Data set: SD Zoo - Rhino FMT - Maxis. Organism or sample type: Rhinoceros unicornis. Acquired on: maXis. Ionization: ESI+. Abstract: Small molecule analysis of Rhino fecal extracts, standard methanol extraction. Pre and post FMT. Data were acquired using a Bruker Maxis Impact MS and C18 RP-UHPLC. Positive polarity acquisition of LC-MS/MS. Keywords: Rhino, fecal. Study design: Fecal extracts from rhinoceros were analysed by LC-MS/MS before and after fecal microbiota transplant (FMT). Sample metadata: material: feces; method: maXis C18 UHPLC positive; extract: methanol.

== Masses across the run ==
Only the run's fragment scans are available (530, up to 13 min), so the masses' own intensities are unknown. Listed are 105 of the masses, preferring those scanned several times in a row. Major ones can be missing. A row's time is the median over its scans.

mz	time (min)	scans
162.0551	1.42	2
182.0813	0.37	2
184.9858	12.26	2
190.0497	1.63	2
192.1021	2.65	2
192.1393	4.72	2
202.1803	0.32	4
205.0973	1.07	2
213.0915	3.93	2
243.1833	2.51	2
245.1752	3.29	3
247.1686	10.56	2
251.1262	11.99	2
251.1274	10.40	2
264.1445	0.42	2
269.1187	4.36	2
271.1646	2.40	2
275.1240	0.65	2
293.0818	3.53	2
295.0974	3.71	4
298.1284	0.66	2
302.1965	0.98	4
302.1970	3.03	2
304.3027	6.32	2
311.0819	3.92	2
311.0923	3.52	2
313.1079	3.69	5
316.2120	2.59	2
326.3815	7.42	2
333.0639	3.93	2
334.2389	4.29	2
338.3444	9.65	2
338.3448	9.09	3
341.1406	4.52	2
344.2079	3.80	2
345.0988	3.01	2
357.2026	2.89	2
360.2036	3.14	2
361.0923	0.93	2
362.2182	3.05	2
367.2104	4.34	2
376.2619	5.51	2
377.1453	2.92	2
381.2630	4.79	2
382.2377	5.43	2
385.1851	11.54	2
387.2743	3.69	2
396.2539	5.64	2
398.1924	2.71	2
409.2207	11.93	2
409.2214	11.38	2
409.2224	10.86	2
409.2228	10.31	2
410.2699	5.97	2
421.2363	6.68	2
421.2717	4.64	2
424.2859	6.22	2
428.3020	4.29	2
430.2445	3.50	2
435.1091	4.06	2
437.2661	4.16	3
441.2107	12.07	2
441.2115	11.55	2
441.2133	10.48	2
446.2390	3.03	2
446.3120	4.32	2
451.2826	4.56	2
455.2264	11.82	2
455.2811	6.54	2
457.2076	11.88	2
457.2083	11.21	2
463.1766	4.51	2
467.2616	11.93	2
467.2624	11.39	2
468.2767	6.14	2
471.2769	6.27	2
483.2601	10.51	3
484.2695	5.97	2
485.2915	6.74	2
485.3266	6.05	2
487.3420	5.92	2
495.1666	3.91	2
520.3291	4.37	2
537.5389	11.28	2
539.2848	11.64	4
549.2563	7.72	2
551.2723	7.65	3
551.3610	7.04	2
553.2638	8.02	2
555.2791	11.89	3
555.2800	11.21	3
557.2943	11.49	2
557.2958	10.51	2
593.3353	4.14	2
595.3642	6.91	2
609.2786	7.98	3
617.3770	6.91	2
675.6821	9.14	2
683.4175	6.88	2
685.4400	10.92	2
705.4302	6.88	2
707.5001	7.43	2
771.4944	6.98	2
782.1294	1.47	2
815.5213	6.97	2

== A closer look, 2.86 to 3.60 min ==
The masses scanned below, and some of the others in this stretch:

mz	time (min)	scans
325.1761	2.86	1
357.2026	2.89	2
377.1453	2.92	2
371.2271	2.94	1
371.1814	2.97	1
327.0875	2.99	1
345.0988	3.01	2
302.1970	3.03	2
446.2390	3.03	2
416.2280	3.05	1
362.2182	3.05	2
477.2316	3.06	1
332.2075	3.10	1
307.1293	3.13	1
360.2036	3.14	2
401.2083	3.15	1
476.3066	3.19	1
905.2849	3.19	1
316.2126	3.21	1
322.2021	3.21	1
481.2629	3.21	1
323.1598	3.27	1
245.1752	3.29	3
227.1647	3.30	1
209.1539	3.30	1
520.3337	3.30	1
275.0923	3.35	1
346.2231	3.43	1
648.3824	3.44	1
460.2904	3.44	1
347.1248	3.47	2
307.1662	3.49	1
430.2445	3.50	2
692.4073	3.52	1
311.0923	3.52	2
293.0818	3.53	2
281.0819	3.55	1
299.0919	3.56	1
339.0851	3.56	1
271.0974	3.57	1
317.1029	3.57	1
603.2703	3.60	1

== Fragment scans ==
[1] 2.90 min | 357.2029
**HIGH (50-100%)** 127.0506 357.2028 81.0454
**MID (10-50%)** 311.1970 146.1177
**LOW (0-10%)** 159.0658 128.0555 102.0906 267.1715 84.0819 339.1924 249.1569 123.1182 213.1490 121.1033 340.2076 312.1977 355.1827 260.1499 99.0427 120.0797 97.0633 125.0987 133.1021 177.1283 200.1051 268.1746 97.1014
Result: Ion formula probably C17H29N2O6+.
Fragment ions:
  357.2028: precursor
  339.1924: C17H27N2O5+ loss of H2O
  311.1970: C16H27N2O4+ loss of CH2O2
  267.1715: C14H23N2O3+ loss of C3H6O3
  213.1490: C12H21O3+ loss of C5H8N2O3
  159.0658: C7H11O4+ loss of C10H18N2O2
  146.1177: C7H16NO2+
  127.0506: C5H7N2O2+
  123.1182: C9H15+
  102.0906: C5H12NO+
  84.0819: C5H10N+
  81.0454: C4H5N2+

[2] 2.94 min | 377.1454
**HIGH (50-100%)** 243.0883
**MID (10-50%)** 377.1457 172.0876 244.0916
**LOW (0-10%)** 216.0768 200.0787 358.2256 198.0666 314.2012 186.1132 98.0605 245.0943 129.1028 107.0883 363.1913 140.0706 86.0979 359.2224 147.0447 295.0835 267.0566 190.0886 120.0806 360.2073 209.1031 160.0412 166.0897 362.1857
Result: [M+H]+ of C17H20N4O6, probably Riboflavin, Cc1cc2nc3c(=O)[nH]c(=O)nc-3n(CC(O)C(O)C(O)CO)c2cc1C. Likely class: Pteridines and derivatives.
Possible structures for C17H20N4O6 [M+H]+ (probability):
  Riboflavin, Cc1cc2nc3c(=O)[nH]c(=O)nc-3n(CC(O)C(O)C(O)CO)c2cc1C, p=0.87
  something else, p=0.13
Fragment ions:
  377.1457: precursor
  216.0768: C11H10N3O2+ loss of C6H11NO4
  198.0666: C11H8N3O+ loss of C6H13NO5
  186.1132: C9H16NO3+ loss of C8H5N3O3
  172.0876: C10H10N3+
  129.1028: C6H13N2O+
  98.0605: C5H8NO+

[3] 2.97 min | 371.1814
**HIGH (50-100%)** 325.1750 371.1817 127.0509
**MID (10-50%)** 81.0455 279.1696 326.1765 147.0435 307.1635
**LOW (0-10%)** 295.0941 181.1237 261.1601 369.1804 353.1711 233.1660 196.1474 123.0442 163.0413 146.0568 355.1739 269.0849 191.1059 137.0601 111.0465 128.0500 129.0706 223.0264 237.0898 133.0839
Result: Mass differences fit CH2O2 to 325.1750. Candidate ion formulas, none certain: C17H27N2O7+ 0.81. Top candidate: [M+H]+ of C17H26N2O7. Under C17H27N2O7+: peaks explained: 353.1711 C17H25N2O6+, 325.1750 C16H25N2O5+, 279.1696 C15H23N2O3+, 261.1601 C15H21N2O2+, 237.0898 C11H13N2O4+, 233.1660 C14H21N2O+, 191.1059 C12H15O2+, 181.1237 C11H17O2+, 147.0435 C9H7O2+, 137.0601 C8H9O2+, 129.0706 C10H9+, 128.0500 C9H6N+, 127.0509 C5H7N2O2+, 123.0442 C7H7O2+, 81.0455 C4H5N2+. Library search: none.

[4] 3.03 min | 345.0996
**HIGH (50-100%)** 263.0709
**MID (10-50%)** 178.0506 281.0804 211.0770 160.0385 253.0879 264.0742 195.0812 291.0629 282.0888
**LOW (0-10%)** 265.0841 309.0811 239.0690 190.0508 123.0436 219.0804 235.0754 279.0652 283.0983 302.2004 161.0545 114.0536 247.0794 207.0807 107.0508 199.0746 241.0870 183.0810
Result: Ion formula probably C18H17O7+.
Fragment ions:
  283.0983: C17H15O4+ loss of CH2O3
  281.0804: C17H13O4+ loss of CH2O2 + H2O
  279.0652: C17H11O4+
  263.0709: C17H11O3+
  253.0879: C16H13O3+ loss of C2H4O4
  241.0870: C15H13O3+ loss of C3H4O4
  235.0754: C16H11O2+ loss of C2H6O5
  219.0804: C16H11O+ loss of C2H6O6
  211.0770: C14H11O2+ loss of C4H6O5
  207.0807: C15H11O+ loss of C3H6O6
  199.0746: C13H11O2+ loss of C5H6O5
  195.0812: C14H11O+ loss of C4H6O6
  183.0810: C13H11O+ loss of C5H6O6
  123.0436: C7H7O2+
  107.0508: C7H7O+

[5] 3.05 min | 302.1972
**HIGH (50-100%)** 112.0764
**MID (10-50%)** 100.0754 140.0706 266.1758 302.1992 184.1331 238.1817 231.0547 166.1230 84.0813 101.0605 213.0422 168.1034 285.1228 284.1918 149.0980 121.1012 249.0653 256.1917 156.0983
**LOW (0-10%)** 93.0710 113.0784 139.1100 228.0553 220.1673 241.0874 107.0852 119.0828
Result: Ion C15H28NO5+, likely [M+H]+ of C15H27NO5; structure open.
Fragment ions:
  302.1992: precursor
  266.1758: C15H24NO3+ loss of 2 H2O
  256.1917: C14H26NO3+ loss of CH2O2
  238.1817: C14H24NO2+ loss of CH2O2 + H2O
  184.1331: C10H18NO2+ loss of C5H10O3
  168.1034: C9H14NO2+ loss of C6H14O3
  166.1230: C10H16NO+ loss of C5H12O4
  149.0980: C10H13O+
  140.0706: C7H10NO2+ loss of C8H18O3
  121.1012: C9H13+ loss of C6H15NO5
  112.0764: C6H10NO+ loss of C9H18O4
  107.0852: C8H11+ loss of C7H17NO5
  101.0605: C5H9O2+
  100.0754: C5H10NO+
  93.0710: C7H9+
  84.0813: C5H10N+

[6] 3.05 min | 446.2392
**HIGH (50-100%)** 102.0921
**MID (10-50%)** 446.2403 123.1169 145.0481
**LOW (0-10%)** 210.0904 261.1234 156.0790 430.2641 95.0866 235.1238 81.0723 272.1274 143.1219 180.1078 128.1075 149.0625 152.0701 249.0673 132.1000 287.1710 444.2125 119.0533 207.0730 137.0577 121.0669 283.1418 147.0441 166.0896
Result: Low-mass fragments fit 123.1169 C9H15+, 95.0866 C7H11+. No confident formula. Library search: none.

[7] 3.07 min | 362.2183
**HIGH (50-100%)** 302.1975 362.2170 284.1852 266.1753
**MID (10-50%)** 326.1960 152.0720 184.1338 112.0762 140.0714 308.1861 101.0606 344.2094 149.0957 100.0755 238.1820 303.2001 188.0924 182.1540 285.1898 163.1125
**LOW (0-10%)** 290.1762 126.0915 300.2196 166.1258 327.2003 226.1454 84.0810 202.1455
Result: Ion C17H32NO7+, likely [M+H]+ of C17H31NO7; structure open.
Fragment ions:
  362.2170: precursor
  344.2094: C17H30NO6+ loss of H2O
  326.1960: C17H28NO5+ loss of 2 H2O
  308.1861: C17H26NO4+ loss of 3 H2O
  302.1975: C15H28NO5+ loss of C2H4O2
  300.2196: C16H30NO4+ loss of CH2O3
  290.1762: C17H24NO3+
  284.1852: C15H26NO4+ loss of C2H6O3
  266.1753: C15H24NO3+
  238.1820: C14H24NO2+ loss of C3H8O5
  226.1454: C12H20NO3+ loss of C5H12O4
  202.1455: C10H20NO3+ loss of C7H12O4
  188.0924: C8H14NO4+ loss of C9H18O3
  184.1338: C10H18NO2+ loss of C7H14O5
  182.1540: C11H20NO+ loss of C6H12O6
  163.1125: C11H15O+
  152.0720: C8H10NO2+
  149.0957: C10H13O+
  140.0714: C7H10NO2+
  126.0915: C7H12NO+
  112.0762: C6H10NO+
  101.0606: C5H9O2+
  100.0755: C5H10NO+
  84.0810: C5H10N+

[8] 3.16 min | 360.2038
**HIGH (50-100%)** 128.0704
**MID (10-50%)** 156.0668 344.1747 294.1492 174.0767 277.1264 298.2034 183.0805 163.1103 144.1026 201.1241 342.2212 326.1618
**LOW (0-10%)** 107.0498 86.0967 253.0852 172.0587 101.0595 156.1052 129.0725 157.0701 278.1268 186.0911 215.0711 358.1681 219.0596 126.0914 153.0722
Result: Ion C17H30NO7+, likely [M+H]+ of C17H29NO7; structure open. A better scan would help confirm this.
Fragment ions:
  326.1618: C16H24NO6+
  298.2034: C16H28NO4+ loss of CH2O3
  186.0911: C12H12NO+
  183.0805: C13H11O+
  174.0767: C7H12NO4+ loss of C10H18O3
  156.0668: C7H10NO3+
  144.1026: C7H14NO2+
  128.0704: C6H10NO2+
  126.0914: C7H12NO+
  107.0498: C7H7O+
  101.0595: C5H9O2+
  86.0967: C5H12N+

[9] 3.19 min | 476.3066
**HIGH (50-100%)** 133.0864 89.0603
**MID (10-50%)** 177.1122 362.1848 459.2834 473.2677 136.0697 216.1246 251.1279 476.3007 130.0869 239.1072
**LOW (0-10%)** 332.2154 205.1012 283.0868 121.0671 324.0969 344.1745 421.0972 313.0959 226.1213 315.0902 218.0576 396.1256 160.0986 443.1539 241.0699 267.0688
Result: [M+NH4]+ of C20H42O11, probably decaethylene glycol, OCCOCCOCCOCCOCCOCCOCCOCCOCCOCCO.
Possible structures for C20H42O11 [M+NH4]+ (probability):
  decaethylene glycol, OCCOCCOCCOCCOCCOCCOCCOCCOCCOCCO, p=0.83
  something else, p=0.17
Fragment ions:
  459.2834: C20H43O11+ loss of NH3
  251.1279: C14H19O4+
  241.0699: C11H13O6+
  239.1072: C16H15O2+
  216.1246: C10H18NO4+
  205.1012: C16H13+
  177.1122: C8H17O4+ (*CCOCCOCCOCCO)
  160.0986: C7H14NO3+
  133.0864: C6H13O3+ (*CCOCCOCCO)
  89.0603: C4H9O2+ (*CCOCCO)

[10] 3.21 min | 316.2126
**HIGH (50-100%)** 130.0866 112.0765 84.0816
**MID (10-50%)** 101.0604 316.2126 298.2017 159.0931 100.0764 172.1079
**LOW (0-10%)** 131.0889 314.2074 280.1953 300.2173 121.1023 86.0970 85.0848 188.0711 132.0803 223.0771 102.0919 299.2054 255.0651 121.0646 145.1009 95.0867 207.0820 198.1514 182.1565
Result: Ion C16H30NO5+, likely [M+H]+ of C16H29NO5; structure open.
Fragment ions:
  298.2017: C16H28NO4+ loss of H2O
  132.0803: C9H10N+
  130.0866: C6H12NO2+ loss of C10H18O3
  121.1023: C9H13+ loss of C7H17NO5
  121.0646: C8H9O+
  112.0765: C6H10NO+
  102.0919: C5H12NO+
  101.0604: C5H9O2+
  100.0764: C5H10NO+
  86.0970: C5H12N+
  84.0816: C5H10N+

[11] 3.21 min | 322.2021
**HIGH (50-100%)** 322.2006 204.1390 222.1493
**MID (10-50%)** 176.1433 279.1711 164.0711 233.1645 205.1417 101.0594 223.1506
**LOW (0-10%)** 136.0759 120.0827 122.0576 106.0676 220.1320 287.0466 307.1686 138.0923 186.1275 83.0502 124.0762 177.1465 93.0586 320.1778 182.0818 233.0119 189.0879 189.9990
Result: Ion formula probably C18H28NO4+.
Possible structures for C18H27NO4 [M+H]+ (probability):
  CCCCCCC1=CC(=NOC(=O)CCCOC)C(C)=CC1=O, p=0.12
  something else, p=0.88
Fragment ions:
  322.2006: precursor
  222.1493: C13H20NO2+ loss of C5H8O2
  204.1390: C13H18NO+ loss of C5H10O3
  186.1275: C13H16N+ loss of C5H12O4
  182.0818: C9H12NO3+ loss of C9H16O
  176.1433: C12H18N+ loss of C6H10O4
  164.0711: C9H10NO2+ loss of C9H18O2
  138.0923: C8H12NO+ loss of C10H16O3
  136.0759: C8H10NO+ loss of C10H18O3
  124.0762: C7H10NO+ loss of C11H18O3
  101.0594: C5H9O2+
  83.0502: C5H7O+

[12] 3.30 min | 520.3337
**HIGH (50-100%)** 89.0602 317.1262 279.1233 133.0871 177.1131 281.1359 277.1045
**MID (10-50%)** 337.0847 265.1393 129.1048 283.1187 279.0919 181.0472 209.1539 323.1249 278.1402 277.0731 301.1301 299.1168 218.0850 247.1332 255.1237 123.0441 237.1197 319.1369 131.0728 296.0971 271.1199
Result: Ion formula probably C22H50NO12+.

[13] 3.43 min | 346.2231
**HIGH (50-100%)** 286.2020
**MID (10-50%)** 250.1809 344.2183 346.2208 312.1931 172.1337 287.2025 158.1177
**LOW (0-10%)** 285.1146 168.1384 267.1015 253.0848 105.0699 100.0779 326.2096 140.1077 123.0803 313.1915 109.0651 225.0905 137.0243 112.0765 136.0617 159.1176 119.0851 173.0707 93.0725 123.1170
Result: Ion C17H32NO6+, likely [M+H]+ of C17H31NO6; structure open. A better scan would help confirm this.
Fragment ions:
  286.2020: C15H28NO4+ loss of C2H4O2
  250.1809: C15H24NO2+
  172.1337: C9H18NO2+ loss of C8H14O4
  168.1384: C10H18NO+ loss of C7H14O5
  159.1176: C12H15+
  158.1177: C8H16NO2+ loss of C9H16O4
  140.1077: C8H14NO+
  137.0243: C7H5O3+
  136.0617: C4H10NO4+
  123.1170: C9H15+
  123.0803: C8H11O+
  119.0851: C9H11+
  112.0765: C6H10NO+
  109.0651: C7H9O+
  105.0699: C8H9+

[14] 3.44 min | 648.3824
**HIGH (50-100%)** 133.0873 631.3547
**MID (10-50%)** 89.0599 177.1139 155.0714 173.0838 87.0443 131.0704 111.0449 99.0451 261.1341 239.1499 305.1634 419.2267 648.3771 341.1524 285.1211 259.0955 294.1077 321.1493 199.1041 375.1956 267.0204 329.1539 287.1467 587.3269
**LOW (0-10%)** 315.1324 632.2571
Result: Composition C28H58NO15+; not identified further. A better scan would help confirm this.
Fragment ions:
  648.3771: precursor
  631.3547: C28H55O15+ loss of NH3
  587.3269: C26H51O14+ loss of C2H7NO
  341.1524: C24H21O2+
  329.1539: C23H21O2+
  321.1493: C21H21O3+
  261.1341: C12H21O6+
  259.0955: C15H15O4+
  239.1499: C10H23O6+
  177.1139: C8H17O4+
  155.0714: C8H11O3+
  133.0873: C6H13O3+
  131.0704: C6H11O3+
  111.0449: C6H7O2+
  99.0451: C5H7O2+
  89.0599: C4H9O2+
  87.0443: C4H7O2+

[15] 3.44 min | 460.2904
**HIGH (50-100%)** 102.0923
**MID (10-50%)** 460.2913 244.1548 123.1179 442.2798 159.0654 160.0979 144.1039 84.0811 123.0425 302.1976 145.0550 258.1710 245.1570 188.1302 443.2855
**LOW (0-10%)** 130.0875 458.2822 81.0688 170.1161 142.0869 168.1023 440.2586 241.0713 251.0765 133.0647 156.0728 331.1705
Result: Mass differences fit H2O to 442.2798. Low-mass fragments fit 130.0875 C6H12NO2+, 123.1179 C9H15+, 84.0811 C5H10N+. Candidate ion formulas, none certain: C21H43NNaO8+ 0.13. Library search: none.

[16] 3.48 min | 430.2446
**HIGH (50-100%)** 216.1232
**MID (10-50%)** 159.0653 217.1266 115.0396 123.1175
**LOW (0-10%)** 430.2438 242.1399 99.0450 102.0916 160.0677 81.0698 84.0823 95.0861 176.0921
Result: [M+H]+ of C21H35NO8, probably COC(=O)CCC(=O)OCCN1C(C)(C)CC(OC(=O)CCC(=O)OC)CC1(C)C. Likely class: Carboxylic acids and derivatives.
Possible structures for C21H35NO8 [M+H]+ (probability):
  COC(=O)CCC(=O)OCCN1C(C)(C)CC(OC(=O)CCC(=O)OC)CC1(C)C, p=0.78
  something else, p=0.22
Fragment ions:
  430.2438: precursor
  242.1399: C12H20NO4+ loss of C9H16O4
  216.1232: C10H18NO4+
  159.0653: C7H11O4+ (*CCOC(=O)CCC(=O)OC)
  123.1175: C9H15+
  115.0396: C5H7O3+ (*C(=O)CCC(=O)OC)
  102.0916: C5H12NO+
  99.0450: C5H7O2+

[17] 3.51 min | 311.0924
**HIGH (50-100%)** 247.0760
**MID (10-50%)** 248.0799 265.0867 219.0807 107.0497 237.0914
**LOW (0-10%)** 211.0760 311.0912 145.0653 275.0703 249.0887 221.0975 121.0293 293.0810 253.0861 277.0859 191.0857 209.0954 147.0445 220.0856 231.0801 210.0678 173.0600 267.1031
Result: Ion C18H15O5+, likely [M+H]+ of C18H14O5; structure open.
Fragment ions:
  311.0912: precursor
  293.0810: C18H13O4+ loss of H2O
  275.0703: C18H11O3+ loss of 2 H2O
  265.0867: C17H13O3+ loss of CH2O2
  247.0760: C17H11O2+ loss of CH2O2 + H2O
  237.0914: C16H13O2+ loss of C2H2O3
  221.0975: C16H13O+ loss of C2H2O4
  219.0807: C16H11O+ loss of C2H4O4
  211.0760: C14H11O2+ loss of C4H4O3
  145.0653: C10H9O+ loss of C8H6O4
  121.0293: C7H5O2+ loss of C11H10O3
  107.0497: C7H7O+

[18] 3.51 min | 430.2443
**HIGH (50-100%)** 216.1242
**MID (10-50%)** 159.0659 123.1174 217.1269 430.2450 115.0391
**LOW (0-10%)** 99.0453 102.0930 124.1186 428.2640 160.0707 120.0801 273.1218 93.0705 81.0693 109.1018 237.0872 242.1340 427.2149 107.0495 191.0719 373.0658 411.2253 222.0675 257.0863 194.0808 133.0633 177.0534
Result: [M+H]+ of C21H35NO8, probably COC(=O)CCC(=O)OCCN1C(C)(C)CC(OC(=O)CCC(=O)OC)CC1(C)C.
Possible structures for C21H35NO8 [M+H]+ (probability):
  COC(=O)CCC(=O)OCCN1C(C)(C)CC(OC(=O)CCC(=O)OC)CC1(C)C, p=0.75
  something else, p=0.25
Fragment ions:
  430.2450: precursor
  216.1242: C10H18NO4+
  159.0659: C7H11O4+ (*CCOC(=O)CCC(=O)OC)
  123.1174: C9H15+
  115.0391: C5H7O3+ (*C(=O)CCC(=O)OC)
  102.0930: C5H12NO+
  99.0453: C5H7O2+

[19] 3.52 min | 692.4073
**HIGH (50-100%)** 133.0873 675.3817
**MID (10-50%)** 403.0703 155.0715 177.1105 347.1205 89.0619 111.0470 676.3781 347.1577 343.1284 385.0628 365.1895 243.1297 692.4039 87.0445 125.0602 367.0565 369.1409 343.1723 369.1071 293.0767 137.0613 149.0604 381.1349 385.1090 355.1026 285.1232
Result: Mass differences fit NH3 to 675.3817. Low-mass fragments fit 87.0445 C4H7O2+. No confident formula. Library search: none.

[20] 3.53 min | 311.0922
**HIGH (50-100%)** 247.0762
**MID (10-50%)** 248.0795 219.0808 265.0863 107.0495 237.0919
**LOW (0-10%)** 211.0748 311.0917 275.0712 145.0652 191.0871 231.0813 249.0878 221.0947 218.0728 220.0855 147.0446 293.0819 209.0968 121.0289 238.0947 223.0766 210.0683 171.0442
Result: Ion C18H15O5+, likely [M+H]+ of C18H14O5; structure open.
Fragment ions:
  311.0917: precursor
  275.0712: C18H11O3+ loss of 2 H2O
  265.0863: C17H13O3+ loss of CH2O2
  247.0762: C17H11O2+ loss of CH2O2 + H2O
  237.0919: C16H13O2+ loss of C2H2O3
  231.0813: C17H11O+ loss of CH4O4
  219.0808: C16H11O+ loss of C2H4O4
  211.0748: C14H11O2+ loss of C4H4O3
  191.0871: C15H11+ loss of C3H4O5
  145.0652: C10H9O+ loss of C8H6O4
  107.0495: C7H7O+

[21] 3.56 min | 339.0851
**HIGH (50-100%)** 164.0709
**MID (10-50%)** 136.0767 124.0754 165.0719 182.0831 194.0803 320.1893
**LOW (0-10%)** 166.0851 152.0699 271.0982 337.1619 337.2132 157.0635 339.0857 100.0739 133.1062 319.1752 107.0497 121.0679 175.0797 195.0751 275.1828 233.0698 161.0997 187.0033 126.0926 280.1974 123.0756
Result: Low-mass fragments fit 126.0926 C7H12NO+. No confident formula. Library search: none.

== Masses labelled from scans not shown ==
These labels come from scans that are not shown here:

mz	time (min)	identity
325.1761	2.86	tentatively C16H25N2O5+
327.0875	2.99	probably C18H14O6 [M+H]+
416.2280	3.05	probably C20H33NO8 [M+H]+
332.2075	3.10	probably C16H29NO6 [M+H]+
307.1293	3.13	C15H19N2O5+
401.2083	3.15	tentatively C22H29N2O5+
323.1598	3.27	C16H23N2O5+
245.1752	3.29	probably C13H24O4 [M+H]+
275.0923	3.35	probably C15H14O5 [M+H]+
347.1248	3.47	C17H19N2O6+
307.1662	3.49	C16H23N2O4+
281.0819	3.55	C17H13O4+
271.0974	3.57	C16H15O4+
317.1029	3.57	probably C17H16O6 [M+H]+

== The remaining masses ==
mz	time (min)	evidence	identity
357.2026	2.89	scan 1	tentatively C17H29N2O6+
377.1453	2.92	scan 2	likely Riboflavin, C17H20N4O6 [M+H]+
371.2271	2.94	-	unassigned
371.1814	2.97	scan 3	unassigned
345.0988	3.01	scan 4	tentatively C18H17O7+
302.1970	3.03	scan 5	probably C15H27NO5 [M+H]+
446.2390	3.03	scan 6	unassigned
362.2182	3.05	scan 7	probably C17H31NO7 [M+H]+
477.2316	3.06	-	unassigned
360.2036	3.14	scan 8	probably C17H29NO7 [M+H]+
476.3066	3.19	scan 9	likely decaethylene glycol, C20H42O11 [M+NH4]+, usually a lab contaminant
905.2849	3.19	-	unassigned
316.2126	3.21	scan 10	probably C16H29NO5 [M+H]+
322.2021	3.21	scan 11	tentatively C18H28NO4+
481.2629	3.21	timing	probably [M+Na]+ of the molecule that gives 476.3066 (likely decaethylene glycol), usually a lab contaminant
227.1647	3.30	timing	probably [M+H-H2O]+ of the molecule that gives 245.1752 (C13H24O4)
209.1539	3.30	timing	probably [M+H-2H2O]+ of the molecule that gives 245.1752 (C13H24O4)
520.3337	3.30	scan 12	tentatively C22H50NO12+
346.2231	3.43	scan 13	probably C17H31NO6 [M+H]+
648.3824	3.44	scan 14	probably C28H58NO15+
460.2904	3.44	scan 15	unassigned
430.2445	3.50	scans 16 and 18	likely COC(=O)CCC(=O)OCCN1C(C)(C)CC(OC(=O)CCC(=O)OC)CC1(C)C, C21H35NO8 [M+H]+, usually a lab contaminant
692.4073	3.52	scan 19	unassigned
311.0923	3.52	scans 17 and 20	probably C18H14O5 [M+H]+
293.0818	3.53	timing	probably [M+H-H2O]+ of the molecule that gives 311.0923 (C18H14O5)
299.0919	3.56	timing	probably [M+H-H2O]+ of the molecule that gives 317.1029 (C17H16O6)
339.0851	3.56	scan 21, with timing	probably [M+Na]+ of the molecule that gives 317.1029 (C17H16O6)
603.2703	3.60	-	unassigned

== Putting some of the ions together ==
- At 3.19 min, 2 masses probably come from one molecule, likely decaethylene glycol (C20H42O11), usually a lab contaminant: 476.3066 [M+NH4]+ and 481.2629 [M+Na]+.
- At 3.29 min, 3 masses probably come from one molecule, C13H24O4: 245.1752 [M+H]+, 227.1647 [M+H-H2O]+ and 209.1539 [M+H-2H2O]+.
- At 3.52 min, 2 masses probably come from one molecule, C18H14O5: 311.0923 [M+H]+ and 293.0818 [M+H-H2O]+.
- At 3.57 min, 3 masses probably come from one molecule, C17H16O6: 317.1029 [M+H]+, 339.0851 [M+Na]+ and 299.0919 [M+H-H2O]+.